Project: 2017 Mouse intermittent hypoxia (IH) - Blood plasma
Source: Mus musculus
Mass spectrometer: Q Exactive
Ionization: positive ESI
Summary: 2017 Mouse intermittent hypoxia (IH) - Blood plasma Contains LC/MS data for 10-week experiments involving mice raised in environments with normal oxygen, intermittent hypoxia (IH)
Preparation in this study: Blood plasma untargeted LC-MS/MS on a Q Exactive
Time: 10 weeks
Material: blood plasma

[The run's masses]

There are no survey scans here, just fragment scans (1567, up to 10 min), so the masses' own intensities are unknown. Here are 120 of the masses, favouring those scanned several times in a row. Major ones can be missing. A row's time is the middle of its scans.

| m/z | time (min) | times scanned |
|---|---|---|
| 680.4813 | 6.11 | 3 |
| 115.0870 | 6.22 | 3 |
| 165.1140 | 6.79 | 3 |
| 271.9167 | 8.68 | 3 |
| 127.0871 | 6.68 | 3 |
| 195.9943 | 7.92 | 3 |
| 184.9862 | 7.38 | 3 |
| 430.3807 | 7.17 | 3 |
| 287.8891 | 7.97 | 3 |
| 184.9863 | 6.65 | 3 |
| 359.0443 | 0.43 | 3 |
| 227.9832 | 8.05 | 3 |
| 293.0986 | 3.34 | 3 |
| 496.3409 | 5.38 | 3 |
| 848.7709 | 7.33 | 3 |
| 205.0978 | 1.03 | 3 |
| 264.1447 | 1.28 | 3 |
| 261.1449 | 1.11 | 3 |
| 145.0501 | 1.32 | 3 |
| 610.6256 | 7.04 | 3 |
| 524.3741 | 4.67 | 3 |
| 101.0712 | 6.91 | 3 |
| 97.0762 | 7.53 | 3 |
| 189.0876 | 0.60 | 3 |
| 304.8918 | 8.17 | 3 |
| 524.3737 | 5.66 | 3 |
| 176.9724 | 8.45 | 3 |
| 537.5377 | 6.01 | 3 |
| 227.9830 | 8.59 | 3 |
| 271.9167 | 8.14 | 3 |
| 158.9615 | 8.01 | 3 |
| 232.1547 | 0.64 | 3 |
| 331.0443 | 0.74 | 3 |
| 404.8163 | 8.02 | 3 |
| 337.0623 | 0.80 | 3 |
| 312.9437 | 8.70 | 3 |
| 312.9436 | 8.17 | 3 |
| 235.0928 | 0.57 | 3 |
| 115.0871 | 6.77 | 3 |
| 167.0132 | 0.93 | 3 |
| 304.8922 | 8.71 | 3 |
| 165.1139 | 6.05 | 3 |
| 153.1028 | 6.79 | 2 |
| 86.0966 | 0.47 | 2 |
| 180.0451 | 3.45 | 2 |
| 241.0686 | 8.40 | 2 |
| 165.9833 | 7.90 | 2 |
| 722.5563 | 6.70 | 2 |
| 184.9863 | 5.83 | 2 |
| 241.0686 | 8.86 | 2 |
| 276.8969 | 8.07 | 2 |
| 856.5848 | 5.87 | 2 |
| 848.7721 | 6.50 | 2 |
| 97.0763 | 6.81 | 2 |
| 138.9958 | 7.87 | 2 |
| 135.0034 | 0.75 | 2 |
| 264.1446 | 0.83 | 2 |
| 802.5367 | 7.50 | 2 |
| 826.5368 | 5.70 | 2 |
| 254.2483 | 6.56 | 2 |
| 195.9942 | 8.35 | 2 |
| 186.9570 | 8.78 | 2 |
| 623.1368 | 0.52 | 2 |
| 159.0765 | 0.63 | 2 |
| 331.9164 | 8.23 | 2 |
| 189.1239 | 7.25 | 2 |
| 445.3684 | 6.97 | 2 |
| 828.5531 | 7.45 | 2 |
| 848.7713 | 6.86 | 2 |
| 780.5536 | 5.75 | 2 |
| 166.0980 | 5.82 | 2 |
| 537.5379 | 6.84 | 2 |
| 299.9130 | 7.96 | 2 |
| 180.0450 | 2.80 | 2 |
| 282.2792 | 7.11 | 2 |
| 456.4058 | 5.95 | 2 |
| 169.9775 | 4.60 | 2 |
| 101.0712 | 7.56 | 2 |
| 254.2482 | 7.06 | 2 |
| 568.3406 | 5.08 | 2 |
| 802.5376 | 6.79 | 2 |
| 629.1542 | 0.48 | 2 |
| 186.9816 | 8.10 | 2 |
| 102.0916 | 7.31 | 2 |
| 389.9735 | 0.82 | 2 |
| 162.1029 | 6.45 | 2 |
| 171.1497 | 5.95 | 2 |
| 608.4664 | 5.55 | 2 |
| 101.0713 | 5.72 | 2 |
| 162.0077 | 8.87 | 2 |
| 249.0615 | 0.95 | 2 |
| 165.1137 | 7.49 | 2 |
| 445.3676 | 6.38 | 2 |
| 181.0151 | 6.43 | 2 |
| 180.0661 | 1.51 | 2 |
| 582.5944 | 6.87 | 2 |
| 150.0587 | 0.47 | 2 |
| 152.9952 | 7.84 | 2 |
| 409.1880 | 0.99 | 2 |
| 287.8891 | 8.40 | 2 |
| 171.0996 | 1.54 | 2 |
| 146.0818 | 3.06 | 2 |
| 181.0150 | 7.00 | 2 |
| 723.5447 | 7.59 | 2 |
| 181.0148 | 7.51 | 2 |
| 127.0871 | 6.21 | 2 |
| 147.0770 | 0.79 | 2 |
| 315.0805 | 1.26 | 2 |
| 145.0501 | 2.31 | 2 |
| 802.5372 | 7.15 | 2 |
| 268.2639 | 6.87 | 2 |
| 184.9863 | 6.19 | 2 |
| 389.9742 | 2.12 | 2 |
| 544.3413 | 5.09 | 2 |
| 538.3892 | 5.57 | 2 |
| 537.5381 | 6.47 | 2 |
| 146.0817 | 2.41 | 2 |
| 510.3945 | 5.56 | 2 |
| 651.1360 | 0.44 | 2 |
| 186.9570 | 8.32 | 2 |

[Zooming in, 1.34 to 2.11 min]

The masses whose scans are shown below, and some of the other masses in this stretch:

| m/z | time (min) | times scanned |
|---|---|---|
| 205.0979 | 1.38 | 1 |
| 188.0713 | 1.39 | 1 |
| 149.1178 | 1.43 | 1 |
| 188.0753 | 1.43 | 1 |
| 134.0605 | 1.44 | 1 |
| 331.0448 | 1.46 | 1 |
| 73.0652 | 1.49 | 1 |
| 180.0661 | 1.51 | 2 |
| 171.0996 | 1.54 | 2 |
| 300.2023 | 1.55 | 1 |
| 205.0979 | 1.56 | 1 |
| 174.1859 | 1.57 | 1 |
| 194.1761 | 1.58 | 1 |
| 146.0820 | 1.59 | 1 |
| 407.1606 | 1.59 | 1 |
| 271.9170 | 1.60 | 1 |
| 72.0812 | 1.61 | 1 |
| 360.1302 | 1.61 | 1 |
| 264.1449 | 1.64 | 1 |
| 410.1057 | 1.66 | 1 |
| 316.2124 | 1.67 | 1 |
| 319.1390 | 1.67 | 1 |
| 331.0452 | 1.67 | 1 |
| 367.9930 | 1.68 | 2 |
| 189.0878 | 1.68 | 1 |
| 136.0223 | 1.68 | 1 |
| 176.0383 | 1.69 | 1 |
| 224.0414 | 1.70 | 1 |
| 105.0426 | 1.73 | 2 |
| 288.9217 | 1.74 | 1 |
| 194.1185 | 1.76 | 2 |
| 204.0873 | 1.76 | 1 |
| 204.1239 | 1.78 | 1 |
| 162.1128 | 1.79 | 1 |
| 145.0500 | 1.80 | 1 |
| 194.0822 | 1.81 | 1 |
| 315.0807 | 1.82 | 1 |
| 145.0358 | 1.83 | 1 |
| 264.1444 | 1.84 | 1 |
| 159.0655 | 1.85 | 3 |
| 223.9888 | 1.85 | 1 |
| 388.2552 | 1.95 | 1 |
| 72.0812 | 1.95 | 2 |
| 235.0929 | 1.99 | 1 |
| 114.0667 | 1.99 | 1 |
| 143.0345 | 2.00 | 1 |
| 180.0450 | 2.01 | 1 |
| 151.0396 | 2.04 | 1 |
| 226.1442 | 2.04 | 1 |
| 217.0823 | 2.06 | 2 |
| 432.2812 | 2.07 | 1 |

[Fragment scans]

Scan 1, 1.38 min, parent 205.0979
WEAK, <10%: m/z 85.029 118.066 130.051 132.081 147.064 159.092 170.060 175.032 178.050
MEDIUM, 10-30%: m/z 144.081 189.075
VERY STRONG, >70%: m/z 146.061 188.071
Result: [M+H]+ of Tryptophan (C11H12N2O2); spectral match. NC(Cc1c[nH]c2ccccc12)C(=O)O Alternative with the same formula: O=C(O)CNCc1c[nH]c2ccccc12. (Organoheterocyclic compounds > Indoles and derivatives).
Peak formulas, by exact mass:
  188.071 C11H10NO2+ (loss of NH3)
  170.060 C11H8NO+ (loss of H2O + NH3)
  159.092 C10H11N2+ (loss of CH2O2)
  146.061 C9H8NO+ (loss of C2H5NO)
  144.081 C10H10N+ (loss of CH3NO2)
  132.081 C9H10N+ (loss of C2H3NO2)
  118.066 C8H8N+ (loss of C3H5NO2)

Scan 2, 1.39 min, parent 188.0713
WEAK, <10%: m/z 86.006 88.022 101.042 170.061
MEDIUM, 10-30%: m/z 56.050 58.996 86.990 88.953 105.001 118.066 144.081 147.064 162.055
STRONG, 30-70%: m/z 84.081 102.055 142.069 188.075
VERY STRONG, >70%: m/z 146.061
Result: Comes out with scan 1, and together they fit one molecule, C11H12N2O2, as [M+H]+ there and [M+H-NH3]+ here. That would make the ion C11H10NO2+.

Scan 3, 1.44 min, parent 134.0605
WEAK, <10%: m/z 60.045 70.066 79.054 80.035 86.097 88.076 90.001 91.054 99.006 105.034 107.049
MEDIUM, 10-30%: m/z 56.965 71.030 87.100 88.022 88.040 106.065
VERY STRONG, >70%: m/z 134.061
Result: Likely formula C8H7NO ([M+H]+, ion C8H8NO+).

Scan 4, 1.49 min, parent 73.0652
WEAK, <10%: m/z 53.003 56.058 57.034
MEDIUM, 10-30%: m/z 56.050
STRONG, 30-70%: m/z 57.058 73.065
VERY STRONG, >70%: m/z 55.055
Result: Likely formula C4H8O ([M+H]+, ion C4H9O+). (p = 0.97). Likely class: Organooxygen compounds.
Ranked candidates for C4H8O [M+H]+:
  2-methylpropanal, CC(C)C=O: 0.22
  Butanone, CCC(C)=O: 0.11
  none of these: 0.67
Peak formulas, by exact mass:
  73.065 C4H9O+ (precursor)
  57.034 C3H5O+ (loss of CH4)
  55.055 C4H7+ (loss of H2O)

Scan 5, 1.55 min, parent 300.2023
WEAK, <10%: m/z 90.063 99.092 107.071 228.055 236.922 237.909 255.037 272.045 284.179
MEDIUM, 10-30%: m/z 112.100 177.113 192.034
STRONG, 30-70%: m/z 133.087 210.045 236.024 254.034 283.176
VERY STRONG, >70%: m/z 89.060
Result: [M+NH4]+ of C12H26O7, probably Hexaethylene glycol, OCCOCCOCCOCCOCCOCCO. (p = 0.80). Likely class: Organooxygen compounds.
Ranked candidates for C12H26O7 [M+NH4]+:
  Hexaethylene glycol, OCCOCCOCCOCCOCCOCCO: 0.80
  none of these: 0.20
Peak formulas, by exact mass:
  283.176 C12H27O7+ (loss of NH3)
  133.087 C6H13O3+ from *CCOCCOCCO
  89.060 C4H9O2+ from *CCOCCO

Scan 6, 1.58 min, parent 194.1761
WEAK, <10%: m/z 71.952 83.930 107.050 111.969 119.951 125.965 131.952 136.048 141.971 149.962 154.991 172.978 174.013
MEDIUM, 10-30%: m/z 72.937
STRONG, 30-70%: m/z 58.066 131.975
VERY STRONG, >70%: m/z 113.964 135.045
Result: Unassigned.

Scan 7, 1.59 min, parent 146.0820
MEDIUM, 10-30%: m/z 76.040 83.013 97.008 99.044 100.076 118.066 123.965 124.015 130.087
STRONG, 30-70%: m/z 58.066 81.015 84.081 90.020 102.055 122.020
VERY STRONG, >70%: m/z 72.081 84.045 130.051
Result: Likely formula C6H11NO3 ([M+H]+, ion C6H12NO3+). (p = 0.89).
Peak formulas, by exact mass:
  130.051 C5H8NO3+ (loss of CH4)
  102.055 C4H8NO2+ (loss of C2H4O)
  100.076 C5H10NO+ (loss of CH2O2)
  99.044 C5H7O2+ (loss of CH5NO)
  90.020 C2H4NO3+ (loss of C4H8)
  84.081 C5H10N+ (loss of CH2O3)
  84.045 C4H6NO+ (loss of C2H6O2)
  83.013 C4H3O2+
  76.040 C2H6NO2+ (loss of C4H6O)
  72.081 C4H10N+ (loss of C2H2O3)
  58.066 C3H8N+ (loss of C3H4O3)

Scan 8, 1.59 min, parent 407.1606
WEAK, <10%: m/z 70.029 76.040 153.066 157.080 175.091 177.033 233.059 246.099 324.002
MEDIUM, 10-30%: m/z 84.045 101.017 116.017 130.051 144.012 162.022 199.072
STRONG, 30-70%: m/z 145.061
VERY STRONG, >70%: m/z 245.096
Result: Best ion formula, uncertain: C15H27N4O7S+. (p = 0.53).
Peak formulas, by exact mass:
  245.096 C10H17N2O3S+ (loss of C5H10N2O4)
  233.059 C8H13N2O4S+ (loss of C7H14N2O3)
  199.072 C8H11N2O4+
  175.091 C7H15N2OS+
  162.022 C5H8NO3S+
  157.080 C7H13N2S+
  153.066 C7H9N2O2+
  145.061 C5H9N2O3+
  144.012 C5H6NO2S+
  130.051 C5H8NO3+
  116.017 C4H6NOS+
  101.017 C3H5N2S+
  84.045 C4H6NO+
  76.040 C2H6NO2+
  70.029 C3H4NO+

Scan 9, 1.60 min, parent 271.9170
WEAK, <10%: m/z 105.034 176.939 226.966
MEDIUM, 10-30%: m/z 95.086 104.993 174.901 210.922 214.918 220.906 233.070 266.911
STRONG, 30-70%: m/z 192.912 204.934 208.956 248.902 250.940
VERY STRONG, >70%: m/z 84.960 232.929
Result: Likely inorganic or metal-containing ion. (p = 0.80)

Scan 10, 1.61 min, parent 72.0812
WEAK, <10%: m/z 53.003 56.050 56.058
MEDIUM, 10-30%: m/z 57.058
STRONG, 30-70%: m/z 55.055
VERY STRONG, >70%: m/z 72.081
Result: Best ion formula, uncertain: C4H10N+. (p = 0.87).
Peak formulas, by exact mass:
  72.081 C4H10N+ (precursor)
  55.055 C4H7+ (loss of NH3)

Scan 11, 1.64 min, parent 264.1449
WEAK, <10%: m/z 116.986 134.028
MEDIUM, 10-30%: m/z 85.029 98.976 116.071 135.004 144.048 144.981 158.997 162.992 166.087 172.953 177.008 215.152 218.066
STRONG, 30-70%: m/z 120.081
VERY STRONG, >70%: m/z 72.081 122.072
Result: Best ion formula, uncertain: C11H22NO6+. The call may need more than this one scan.

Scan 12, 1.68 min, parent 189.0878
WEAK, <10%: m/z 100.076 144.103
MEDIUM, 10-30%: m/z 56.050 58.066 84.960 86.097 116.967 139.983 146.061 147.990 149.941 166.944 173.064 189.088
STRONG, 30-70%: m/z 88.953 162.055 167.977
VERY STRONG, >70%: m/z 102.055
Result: Ion formula C7H13N2O4+; adduct and structure open. Possibly formed in the source. Much of the strong signal is not assigned to this ion.

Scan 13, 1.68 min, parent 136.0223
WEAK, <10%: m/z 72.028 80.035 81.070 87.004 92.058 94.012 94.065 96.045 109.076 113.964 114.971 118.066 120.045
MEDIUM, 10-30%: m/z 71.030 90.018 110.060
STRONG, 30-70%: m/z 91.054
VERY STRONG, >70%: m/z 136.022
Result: Best ion formula, uncertain: C7H6NS+. The call may need more than this one scan.

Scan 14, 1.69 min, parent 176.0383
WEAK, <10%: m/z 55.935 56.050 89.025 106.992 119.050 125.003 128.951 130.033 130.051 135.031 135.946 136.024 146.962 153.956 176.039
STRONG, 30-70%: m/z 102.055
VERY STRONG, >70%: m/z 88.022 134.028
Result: [M+H]+ of C6H9NO3S, probably CC(=O)N1CSCC1C(=O)O. (p = 0.73). Likely class: Carboxylic acids and derivatives.
Ranked candidates for C6H9NO3S [M+H]+:
  CC(=O)N1CSCC1C(=O)O: 0.73
  none of these: 0.27
Peak formulas, by exact mass:
  176.039 C6H10NO3S+ (precursor)
  134.028 C4H8NO2S+ (loss of C2H2O)
  130.051 C5H8NO3+ (loss of CH2S)
  130.033 C5H8NOS+ (loss of CH2O2)
  102.055 C4H8NO2+ (loss of C2H2OS)
  88.022 C3H6NS+ (loss of C3H4O3)
  56.050 C3H6N+ (loss of C3H4O3S)

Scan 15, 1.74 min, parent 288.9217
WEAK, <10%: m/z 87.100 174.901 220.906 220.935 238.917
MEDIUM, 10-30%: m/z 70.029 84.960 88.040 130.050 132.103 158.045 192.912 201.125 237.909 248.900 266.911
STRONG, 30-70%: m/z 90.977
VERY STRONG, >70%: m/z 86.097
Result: Likely inorganic or metal-containing ion. A better scan would help confirm this. (p = 0.78)

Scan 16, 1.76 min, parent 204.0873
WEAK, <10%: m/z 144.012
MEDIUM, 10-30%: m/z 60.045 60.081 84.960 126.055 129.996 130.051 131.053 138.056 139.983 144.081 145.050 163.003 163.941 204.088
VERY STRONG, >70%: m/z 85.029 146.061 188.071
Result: Best ion formula, uncertain: C8H14NO5+. The call may need more than this one scan. Much of the strong signal is not assigned to this ion.

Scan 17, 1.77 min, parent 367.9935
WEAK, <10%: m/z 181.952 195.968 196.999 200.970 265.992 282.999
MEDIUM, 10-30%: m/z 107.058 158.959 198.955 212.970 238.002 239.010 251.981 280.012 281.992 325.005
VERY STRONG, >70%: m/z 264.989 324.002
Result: Probably not a sample metabolite as such: iron adduct ion, FeC9H14NO11+. (p = 0.80)

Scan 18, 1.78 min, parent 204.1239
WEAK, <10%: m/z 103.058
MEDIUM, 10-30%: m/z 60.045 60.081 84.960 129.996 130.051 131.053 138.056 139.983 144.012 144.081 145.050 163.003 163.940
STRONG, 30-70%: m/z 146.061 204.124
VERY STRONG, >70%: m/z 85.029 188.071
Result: Best ion formula, uncertain: C9H18NO4+. Much of the strong signal is not assigned to this ion.

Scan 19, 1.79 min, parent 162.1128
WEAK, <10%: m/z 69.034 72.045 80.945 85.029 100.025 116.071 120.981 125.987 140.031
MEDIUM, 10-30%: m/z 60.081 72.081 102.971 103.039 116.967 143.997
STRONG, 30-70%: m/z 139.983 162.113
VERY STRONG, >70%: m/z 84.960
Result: Ion formula C7H16NO3+; adduct and structure open. Much of the strong signal is not assigned to this ion.

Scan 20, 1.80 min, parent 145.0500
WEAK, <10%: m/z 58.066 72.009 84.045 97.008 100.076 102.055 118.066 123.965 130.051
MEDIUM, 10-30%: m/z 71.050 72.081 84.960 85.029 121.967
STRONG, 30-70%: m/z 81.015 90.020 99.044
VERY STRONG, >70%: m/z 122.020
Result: Ion formula C6H9O4+; adduct and structure open. Much of the strong signal is not assigned to this ion.

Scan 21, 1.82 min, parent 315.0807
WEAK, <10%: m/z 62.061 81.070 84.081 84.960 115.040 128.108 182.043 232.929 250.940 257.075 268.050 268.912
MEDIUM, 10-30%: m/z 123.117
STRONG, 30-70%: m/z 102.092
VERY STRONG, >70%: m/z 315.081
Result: [M+Na]+ of C10H16N2O8, probably EDTA, O=C(O)CN(CCN(CC(=O)O)CC(=O)O)CC(=O)O. (p = 0.84). Likely class: Carboxylic acids and derivatives.
Ranked candidates for C10H16N2O8 [M+Na]+:
  EDTA, O=C(O)CN(CCN(CC(=O)O)CC(=O)O)CC(=O)O: 0.84
  O=CC(O)N(CCN(CC(=O)O)CC(=O)O)CC(=O)O: 0.05
  none of these: 0.11
Peak formulas, by exact mass:
  315.081 C10H16N2NaO8+ (precursor)
  257.075 C8H14N2NaO6+ (loss of C2H2O2)
  182.043 C6H9NNaO4+ (loss of C4H7NO4)
  128.108 C7H14NO+ (loss of C3H2NNaO7)
  115.040 C5H7O3+
  102.092 C5H12NO+
  81.070 C6H9+
  62.061 C2H8NO+

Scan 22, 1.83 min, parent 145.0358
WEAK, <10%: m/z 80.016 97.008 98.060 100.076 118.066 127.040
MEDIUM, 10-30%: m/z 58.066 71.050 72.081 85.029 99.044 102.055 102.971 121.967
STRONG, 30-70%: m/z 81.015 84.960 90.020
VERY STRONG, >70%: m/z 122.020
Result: By mass alone: 99.044 C5H7O2+, 85.029 C4H5O2+, 71.050 C4H7O+.

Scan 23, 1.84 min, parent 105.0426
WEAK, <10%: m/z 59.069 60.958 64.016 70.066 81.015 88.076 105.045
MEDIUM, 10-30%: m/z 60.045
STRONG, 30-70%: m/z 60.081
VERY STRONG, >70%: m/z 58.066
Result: Ion formula C4H6N2Na+; adduct and structure open. This ion alone may not settle the call.

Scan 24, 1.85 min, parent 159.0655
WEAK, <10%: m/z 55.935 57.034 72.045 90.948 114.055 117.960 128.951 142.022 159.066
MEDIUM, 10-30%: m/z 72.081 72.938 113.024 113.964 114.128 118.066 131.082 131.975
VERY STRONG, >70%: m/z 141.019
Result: Ion formula C7H11O4+; adduct and structure open. Possibly formed in the source. Much of the strong signal is not assigned to this ion.

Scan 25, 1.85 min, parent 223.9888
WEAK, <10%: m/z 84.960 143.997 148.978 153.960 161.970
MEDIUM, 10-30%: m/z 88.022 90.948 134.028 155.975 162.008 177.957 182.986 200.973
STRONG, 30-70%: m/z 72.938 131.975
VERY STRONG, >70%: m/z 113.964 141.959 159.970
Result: Likely inorganic or metal-containing ion. (p = 0.80)

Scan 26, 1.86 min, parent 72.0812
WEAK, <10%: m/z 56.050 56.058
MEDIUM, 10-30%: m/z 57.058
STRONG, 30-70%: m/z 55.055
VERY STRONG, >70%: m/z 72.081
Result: Likely formula C4H9N ([M+H]+, ion C4H10N+). (p = 0.87).
Peak formulas, by exact mass:
  72.081 C4H10N+ (precursor)
  55.055 C4H7+ (loss of NH3)

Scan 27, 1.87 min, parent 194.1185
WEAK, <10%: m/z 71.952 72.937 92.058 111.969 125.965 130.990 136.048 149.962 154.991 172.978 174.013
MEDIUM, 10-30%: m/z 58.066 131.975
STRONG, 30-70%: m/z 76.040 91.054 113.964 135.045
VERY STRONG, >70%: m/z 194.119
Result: Likely formula C11H15NO2 ([M+H]+, ion C11H16NO2+). A better scan would help confirm this. (p = 0.74).
Peak formulas, by exact mass:
  194.119 C11H16NO2+ (precursor)
  135.045 C8H7O2+ (loss of C3H9N)
  91.054 C7H7+ (loss of C4H9NO2)
  76.040 C2H6NO2+ (loss of C9H10)
  58.066 C3H8N+ (loss of C8H8O2)

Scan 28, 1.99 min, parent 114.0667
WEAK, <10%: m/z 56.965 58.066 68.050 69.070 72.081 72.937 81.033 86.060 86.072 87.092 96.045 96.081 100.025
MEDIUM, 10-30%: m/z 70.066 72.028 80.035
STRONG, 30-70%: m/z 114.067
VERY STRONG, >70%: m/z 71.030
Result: Best ion formula, uncertain: C4H8N3O+. The call may need more than this one scan. Much of the strong signal is not assigned to this ion.

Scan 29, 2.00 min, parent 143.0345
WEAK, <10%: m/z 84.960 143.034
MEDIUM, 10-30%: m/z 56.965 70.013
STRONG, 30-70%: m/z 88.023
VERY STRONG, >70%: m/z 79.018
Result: Best ion formula, uncertain: C6H7O4+. A better scan would help confirm this. (p = 0.66).
Peak formulas, by exact mass:
  143.034 C6H7O4+ (precursor)
  79.018 C5H3O+ (loss of CH2O2 + H2O)

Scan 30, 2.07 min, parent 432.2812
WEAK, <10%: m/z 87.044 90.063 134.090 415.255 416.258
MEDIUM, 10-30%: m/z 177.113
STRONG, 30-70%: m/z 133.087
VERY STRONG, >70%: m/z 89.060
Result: [M+NH4]+ of C18H38O10, probably Nonaethylene glycol, OCCOCCOCCOCCOCCOCCOCCOCCOCCO. (p = 0.88). Likely class: Organooxygen compounds.
Ranked candidates for C18H38O10 [M+NH4]+:
  Nonaethylene glycol, OCCOCCOCCOCCOCCOCCOCCOCCOCCO: 0.88
  none of these: 0.12
Peak formulas, by exact mass:
  415.255 C18H39O10+ (loss of NH3)
  177.113 C8H17O4+ from *CCOCCOCCOCCO
  133.087 C6H13O3+ from *CCOCCOCCO
  89.060 C4H9O2+ from *CCOCCO
  87.044 C4H7O2+

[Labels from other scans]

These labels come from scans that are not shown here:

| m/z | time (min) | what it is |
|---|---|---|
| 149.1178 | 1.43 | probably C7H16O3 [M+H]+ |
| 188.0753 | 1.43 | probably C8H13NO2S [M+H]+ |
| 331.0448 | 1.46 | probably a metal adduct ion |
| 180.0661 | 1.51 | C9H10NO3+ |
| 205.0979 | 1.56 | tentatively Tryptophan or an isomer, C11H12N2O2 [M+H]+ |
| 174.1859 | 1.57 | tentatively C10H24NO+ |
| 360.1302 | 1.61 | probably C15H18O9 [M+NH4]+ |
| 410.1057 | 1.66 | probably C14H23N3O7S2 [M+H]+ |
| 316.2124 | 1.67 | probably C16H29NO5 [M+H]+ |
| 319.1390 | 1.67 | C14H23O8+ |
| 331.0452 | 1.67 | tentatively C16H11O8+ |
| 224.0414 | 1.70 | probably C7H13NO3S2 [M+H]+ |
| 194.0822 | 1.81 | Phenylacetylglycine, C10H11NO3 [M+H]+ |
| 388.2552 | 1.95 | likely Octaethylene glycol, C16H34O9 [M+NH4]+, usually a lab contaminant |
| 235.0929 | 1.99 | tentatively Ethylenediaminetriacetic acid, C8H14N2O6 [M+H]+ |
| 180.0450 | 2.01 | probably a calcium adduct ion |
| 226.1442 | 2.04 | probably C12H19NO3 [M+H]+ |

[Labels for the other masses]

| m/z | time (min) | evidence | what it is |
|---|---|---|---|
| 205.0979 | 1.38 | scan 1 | putatively Tryptophan or an isomer, C11H12N2O2 [M+H]+ |
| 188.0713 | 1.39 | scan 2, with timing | probably [M+H-NH3]+ of the molecule that gives 205.0979 (putatively Tryptophan or an isomer) |
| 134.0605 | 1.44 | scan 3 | probably C8H7NO [M+H]+ |
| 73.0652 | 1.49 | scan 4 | probably C4H8O [M+H]+ |
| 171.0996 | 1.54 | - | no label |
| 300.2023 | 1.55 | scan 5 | likely Hexaethylene glycol, C12H26O7 [M+NH4]+, usually a lab contaminant |
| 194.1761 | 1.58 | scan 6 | no label |
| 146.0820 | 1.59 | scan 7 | probably C6H11NO3 [M+H]+ |
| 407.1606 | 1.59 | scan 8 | tentatively C15H27N4O7S+ |
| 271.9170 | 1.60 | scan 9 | probably an inorganic or metal-containing ion |
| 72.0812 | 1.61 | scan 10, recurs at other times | tentatively C4H10N+ (perhaps background, or a peak's tail) |
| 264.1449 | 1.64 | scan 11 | tentatively C11H22NO6+ |
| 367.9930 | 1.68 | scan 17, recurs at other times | probably an iron adduct ion (perhaps background, or a peak's tail) |
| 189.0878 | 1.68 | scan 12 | probably C7H13N2O4+ (the spectrum may be mixed) |
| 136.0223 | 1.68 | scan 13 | tentatively C7H6NS+ |
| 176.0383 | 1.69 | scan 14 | likely CC(=O)N1CSCC1C(=O)O, C6H9NO3S [M+H]+ |
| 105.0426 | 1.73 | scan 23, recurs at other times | probably C4H6N2Na+ (perhaps background, or a peak's tail) |
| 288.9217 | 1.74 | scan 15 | probably an inorganic or metal-containing ion |
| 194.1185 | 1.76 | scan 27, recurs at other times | probably C11H15NO2 [M+H]+ (perhaps background, or a peak's tail) |
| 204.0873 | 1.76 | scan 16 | tentatively C8H14NO5+ (the spectrum may be mixed) |
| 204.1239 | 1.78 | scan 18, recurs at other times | tentatively C9H18NO4+ (the spectrum may be mixed) (perhaps background, or a peak's tail) |
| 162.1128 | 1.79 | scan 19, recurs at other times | probably C7H16NO3+ (the spectrum may be mixed) (perhaps background, or a peak's tail) |
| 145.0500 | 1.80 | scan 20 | probably C6H9O4+ (the spectrum may be mixed) |
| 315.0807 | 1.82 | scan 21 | likely EDTA, C10H16N2O8 [M+Na]+, usually a lab contaminant |
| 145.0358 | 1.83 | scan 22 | no label |
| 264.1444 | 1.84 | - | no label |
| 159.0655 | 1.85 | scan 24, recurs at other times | probably C7H11O4+ (the spectrum may be mixed) (perhaps background, or a peak's tail) |
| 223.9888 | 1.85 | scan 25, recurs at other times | probably an inorganic or metal-containing ion (perhaps background, or a peak's tail) |
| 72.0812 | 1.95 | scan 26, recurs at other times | probably C4H9N [M+H]+ (perhaps background, or a peak's tail) |
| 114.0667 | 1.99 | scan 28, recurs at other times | tentatively C4H8N3O+ (the spectrum may be mixed) (perhaps background, or a peak's tail) |
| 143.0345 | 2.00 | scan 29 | tentatively C6H7O4+ |
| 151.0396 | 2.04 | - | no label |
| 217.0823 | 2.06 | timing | probably [M+H-H2O]+ of the molecule that gives 235.0929 (tentatively Ethylenediaminetriacetic acid) |
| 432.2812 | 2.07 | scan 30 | likely Nonaethylene glycol, C18H38O10 [M+NH4]+, usually a lab contaminant |

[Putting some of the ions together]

- At 1.38 min, 2 masses probably come from one molecule, putatively Tryptophan or an isomer (C11H12N2O2): 205.0979 [M+H]+ and 188.0713 [M+H-NH3]+.
- At 1.99 min, 2 masses probably come from one molecule, tentatively Ethylenediaminetriacetic acid (C8H14N2O6): 235.0929 [M+H]+ and 217.0823 [M+H-H2O]+.